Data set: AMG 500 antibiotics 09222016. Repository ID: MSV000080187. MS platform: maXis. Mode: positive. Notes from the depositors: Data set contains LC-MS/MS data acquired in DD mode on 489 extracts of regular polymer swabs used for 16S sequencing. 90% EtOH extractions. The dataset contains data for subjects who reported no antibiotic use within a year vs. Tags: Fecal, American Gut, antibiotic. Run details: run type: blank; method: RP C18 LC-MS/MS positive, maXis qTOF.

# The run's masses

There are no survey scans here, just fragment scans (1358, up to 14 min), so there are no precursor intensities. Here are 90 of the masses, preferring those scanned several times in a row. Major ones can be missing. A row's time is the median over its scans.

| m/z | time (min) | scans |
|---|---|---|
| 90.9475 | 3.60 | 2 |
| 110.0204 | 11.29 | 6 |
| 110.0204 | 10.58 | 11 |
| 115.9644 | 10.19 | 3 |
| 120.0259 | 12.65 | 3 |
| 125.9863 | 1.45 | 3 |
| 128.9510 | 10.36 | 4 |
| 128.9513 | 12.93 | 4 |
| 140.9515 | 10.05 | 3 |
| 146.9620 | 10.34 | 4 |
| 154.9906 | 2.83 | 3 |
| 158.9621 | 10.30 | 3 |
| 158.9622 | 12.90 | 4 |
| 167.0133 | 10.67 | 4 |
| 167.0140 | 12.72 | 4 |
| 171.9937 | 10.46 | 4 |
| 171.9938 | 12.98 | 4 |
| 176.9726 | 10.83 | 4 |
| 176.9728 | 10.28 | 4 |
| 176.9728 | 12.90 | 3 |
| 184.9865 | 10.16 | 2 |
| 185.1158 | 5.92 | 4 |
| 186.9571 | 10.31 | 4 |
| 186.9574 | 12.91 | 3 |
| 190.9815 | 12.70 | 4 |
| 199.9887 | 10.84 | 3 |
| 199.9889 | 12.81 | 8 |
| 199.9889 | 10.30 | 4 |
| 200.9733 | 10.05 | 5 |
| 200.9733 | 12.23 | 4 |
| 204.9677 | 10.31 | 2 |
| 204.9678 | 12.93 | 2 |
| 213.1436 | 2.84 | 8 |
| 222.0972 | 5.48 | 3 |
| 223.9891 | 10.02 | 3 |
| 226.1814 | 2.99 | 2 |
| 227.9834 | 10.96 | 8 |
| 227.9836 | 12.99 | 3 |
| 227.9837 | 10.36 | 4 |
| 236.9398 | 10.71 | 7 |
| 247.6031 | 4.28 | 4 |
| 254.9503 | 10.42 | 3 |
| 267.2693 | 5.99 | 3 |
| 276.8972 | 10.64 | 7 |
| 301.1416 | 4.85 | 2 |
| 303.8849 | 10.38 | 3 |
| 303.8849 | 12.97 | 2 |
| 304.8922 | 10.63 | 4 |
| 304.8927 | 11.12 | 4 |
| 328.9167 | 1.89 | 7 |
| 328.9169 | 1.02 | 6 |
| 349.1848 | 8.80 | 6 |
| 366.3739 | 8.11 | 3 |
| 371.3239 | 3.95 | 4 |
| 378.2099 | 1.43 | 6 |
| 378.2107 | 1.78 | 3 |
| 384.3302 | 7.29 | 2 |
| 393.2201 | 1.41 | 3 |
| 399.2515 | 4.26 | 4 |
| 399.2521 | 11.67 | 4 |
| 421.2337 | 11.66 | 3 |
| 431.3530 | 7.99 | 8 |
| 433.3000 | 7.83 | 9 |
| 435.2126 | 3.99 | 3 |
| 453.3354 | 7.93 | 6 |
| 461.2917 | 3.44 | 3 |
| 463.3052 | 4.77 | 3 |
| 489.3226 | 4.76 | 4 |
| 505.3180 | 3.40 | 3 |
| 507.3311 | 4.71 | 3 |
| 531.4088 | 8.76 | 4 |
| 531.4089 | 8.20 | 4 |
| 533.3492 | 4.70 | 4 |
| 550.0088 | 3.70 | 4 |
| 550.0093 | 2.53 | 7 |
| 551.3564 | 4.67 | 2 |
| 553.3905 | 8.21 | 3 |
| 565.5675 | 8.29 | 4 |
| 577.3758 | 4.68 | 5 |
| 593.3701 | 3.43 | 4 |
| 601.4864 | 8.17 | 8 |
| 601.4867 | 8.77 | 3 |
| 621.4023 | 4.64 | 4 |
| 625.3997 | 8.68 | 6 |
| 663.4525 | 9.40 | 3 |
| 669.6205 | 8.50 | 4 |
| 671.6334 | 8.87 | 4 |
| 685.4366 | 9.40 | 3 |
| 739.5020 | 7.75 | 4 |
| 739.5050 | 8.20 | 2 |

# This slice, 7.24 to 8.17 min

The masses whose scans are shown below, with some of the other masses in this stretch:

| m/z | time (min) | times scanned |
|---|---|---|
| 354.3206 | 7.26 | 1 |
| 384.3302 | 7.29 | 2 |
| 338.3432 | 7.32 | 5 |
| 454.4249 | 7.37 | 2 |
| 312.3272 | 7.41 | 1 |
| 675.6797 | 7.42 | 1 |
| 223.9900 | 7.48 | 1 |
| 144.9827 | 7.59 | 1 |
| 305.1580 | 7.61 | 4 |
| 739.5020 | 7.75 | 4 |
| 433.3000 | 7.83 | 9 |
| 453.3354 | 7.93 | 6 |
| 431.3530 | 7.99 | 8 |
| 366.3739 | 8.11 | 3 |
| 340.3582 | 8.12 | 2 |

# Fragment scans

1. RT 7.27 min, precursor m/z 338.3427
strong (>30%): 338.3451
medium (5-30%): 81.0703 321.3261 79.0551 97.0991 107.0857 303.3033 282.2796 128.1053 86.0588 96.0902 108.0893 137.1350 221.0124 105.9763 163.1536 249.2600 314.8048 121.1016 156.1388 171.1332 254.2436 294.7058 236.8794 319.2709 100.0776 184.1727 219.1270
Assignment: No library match. No formula scored well. Losses from the precursor: C4H8 to 282.2796.

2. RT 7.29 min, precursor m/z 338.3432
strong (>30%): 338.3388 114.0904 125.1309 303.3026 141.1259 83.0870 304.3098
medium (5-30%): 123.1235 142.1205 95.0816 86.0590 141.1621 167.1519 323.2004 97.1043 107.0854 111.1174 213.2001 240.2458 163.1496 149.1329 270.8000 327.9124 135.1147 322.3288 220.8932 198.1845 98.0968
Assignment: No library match. No formula scored well.

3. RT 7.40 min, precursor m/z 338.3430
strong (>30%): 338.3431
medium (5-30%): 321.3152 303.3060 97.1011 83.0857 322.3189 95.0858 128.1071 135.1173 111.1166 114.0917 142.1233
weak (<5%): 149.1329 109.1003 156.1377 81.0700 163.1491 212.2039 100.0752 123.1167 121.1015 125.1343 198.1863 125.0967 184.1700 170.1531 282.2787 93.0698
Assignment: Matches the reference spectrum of FA 22:1 amide: C22H43NO, ion [M+H]+.

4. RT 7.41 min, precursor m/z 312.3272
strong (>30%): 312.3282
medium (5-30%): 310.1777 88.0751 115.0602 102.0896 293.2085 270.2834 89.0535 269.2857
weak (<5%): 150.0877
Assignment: Best ion formula, uncertain: C20H42NO+. A better scan would help confirm this.

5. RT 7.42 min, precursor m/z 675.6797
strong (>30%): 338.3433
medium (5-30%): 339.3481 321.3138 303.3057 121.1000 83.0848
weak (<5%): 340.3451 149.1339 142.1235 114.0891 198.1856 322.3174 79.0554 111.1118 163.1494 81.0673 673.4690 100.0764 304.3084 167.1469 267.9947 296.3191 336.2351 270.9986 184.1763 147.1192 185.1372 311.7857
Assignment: Ion formula C44H87N2O2+; adduct and structure open. Estimated probability 0.99.

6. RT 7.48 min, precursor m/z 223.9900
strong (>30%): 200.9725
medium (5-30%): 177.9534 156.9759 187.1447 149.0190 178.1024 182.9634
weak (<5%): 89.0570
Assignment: Likely inorganic or metal-containing ion. Estimated probability 0.80.

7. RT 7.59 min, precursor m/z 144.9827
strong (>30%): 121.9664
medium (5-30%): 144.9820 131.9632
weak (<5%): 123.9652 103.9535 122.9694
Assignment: Likely inorganic or metal-containing ion. Estimated probability 0.80.

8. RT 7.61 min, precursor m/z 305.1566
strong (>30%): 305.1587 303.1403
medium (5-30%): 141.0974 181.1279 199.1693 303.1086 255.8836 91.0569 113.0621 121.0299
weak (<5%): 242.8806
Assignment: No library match. Candidate ion formulas, none certain: C18H25O2S+ 0.24.

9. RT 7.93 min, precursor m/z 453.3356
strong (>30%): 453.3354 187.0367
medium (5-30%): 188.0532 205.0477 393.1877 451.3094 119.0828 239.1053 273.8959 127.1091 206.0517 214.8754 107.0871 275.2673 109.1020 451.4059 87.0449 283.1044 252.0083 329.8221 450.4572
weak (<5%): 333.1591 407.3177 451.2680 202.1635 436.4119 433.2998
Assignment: Best ion formula, uncertain: C30H45O3+. Much of the strong signal is not assigned to this ion.

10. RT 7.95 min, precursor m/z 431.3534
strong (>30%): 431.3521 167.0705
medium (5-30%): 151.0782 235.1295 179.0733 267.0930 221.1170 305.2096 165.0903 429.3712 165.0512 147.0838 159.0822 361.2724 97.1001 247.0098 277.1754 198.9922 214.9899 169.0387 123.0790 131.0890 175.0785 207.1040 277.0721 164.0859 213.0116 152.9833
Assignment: Best ion formula, uncertain: C28H47O3+.

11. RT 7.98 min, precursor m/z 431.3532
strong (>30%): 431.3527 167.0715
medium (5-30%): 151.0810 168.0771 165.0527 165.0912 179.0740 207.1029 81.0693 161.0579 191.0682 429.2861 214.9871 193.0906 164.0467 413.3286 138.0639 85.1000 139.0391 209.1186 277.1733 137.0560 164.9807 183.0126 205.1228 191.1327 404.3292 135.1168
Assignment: Best ion formula, uncertain: C28H47O3+. A better scan would help confirm this.

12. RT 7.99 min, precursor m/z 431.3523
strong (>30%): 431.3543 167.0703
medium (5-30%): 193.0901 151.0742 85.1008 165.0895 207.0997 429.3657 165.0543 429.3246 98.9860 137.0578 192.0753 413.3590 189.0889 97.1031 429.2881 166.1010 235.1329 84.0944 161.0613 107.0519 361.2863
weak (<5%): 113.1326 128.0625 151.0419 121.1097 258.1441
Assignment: Best ion formula, uncertain: C28H47O3+. Estimated probability 0.88.

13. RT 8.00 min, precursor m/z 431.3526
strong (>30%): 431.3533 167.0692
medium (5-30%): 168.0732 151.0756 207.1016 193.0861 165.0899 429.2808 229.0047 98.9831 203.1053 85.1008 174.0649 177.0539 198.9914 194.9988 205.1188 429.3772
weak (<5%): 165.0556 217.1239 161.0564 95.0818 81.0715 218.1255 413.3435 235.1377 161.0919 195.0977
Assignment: Best ion formula, uncertain: C28H47O3+. Estimated probability 0.84.

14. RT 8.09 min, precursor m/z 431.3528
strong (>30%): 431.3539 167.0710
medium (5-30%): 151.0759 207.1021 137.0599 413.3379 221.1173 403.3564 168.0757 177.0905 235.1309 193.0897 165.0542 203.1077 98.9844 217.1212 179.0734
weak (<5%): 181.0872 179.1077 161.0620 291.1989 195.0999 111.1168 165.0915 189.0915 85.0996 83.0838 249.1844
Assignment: C28H47O3+; most likely C28H46O3 as [M+H]+. No structure assigned. Estimated probability 0.73.
Chance of each structure for C28H46O3 [M+H]+: 0.25 CC(=CCC1=C(O)C(C)=C(C)C(=O)C1=O)CCCC(C)CCCC(C)CCCC(C)C; 0.19 CC1=C(C)C2=C(CCC(C)(CCCC(C)CCCC(C)CCCC(C)C)O2)C(=O)C1=O; 0.03 2-hexadecyl-2,7,8-trimethyl-3,4-dihydrochromene-5,6-dione, CCCCCCCCCCCCCCCCC1(C)CCC2=C(O1)C(C)=C(C)C(=O)C2=O; 0.53 something else

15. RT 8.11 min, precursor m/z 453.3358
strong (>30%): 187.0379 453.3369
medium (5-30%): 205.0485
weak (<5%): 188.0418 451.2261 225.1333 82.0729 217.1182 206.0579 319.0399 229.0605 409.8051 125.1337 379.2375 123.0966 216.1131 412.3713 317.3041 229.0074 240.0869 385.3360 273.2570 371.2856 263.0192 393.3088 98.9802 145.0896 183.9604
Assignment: Appears at about the same time as scan 14, and together they fit one molecule, C28H46O3, as [M+H]+ there and [M+Na]+ here. Going by this scan only: Best ion formula, uncertain: C30H45O3+. A better scan would help confirm this. Estimated probability 0.80.

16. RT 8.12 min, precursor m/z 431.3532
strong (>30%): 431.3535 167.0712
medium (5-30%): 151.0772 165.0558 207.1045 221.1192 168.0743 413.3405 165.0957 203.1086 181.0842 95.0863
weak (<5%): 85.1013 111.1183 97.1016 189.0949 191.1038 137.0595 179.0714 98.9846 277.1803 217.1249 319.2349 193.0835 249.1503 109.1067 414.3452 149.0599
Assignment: Ion formula C28H47O3+; adduct and structure open. A better scan would help confirm this. Estimated probability 0.91.

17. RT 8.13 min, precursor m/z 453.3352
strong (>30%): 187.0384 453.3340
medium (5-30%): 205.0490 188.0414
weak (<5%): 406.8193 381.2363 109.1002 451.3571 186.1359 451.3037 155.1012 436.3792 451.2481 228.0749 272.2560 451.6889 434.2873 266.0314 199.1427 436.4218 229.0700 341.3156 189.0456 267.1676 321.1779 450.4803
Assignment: Appears at about the same time as scan 14, and together they fit one molecule, C28H46O3, as [M+H]+ there and [M+Na]+ here. Without that clue: Best ion formula, uncertain: C30H45O3+. A better scan would help confirm this. Estimated probability 0.80.

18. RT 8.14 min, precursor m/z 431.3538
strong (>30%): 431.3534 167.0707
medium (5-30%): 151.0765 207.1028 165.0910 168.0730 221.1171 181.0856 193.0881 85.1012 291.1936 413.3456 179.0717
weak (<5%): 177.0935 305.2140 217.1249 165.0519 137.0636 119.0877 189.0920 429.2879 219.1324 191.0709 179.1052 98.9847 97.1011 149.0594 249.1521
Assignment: Best ion formula, uncertain: C28H47O3+. A better scan would help confirm this. Estimated probability 0.88.

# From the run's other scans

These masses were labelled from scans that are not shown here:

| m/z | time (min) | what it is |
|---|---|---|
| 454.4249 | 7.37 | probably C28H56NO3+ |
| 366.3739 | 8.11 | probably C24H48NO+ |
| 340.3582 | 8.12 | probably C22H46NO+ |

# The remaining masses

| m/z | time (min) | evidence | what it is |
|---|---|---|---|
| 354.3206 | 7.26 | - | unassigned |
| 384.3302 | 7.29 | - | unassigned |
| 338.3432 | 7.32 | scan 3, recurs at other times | putatively FA 22:1 amide, C22H43NO [M+H]+, usually a lab contaminant (perhaps background, or a peak's tail) |
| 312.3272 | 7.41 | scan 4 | tentatively C20H42NO+ |
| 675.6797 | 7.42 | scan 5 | C44H87N2O2+ |
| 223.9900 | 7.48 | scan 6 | probably an inorganic or metal-containing ion |
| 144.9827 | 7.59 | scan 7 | probably an inorganic or metal-containing ion |
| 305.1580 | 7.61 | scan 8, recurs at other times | unassigned (perhaps background, or a peak's tail) |
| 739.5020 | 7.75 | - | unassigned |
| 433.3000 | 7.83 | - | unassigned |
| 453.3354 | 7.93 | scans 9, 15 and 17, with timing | tentatively C30H45O3+ (the spectrum may be mixed), though it may just be [M+Na]+ of the molecule that gives 431.3530 (C28H46O3) |
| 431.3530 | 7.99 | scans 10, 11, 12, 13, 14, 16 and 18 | probably C28H46O3 [M+H]+ |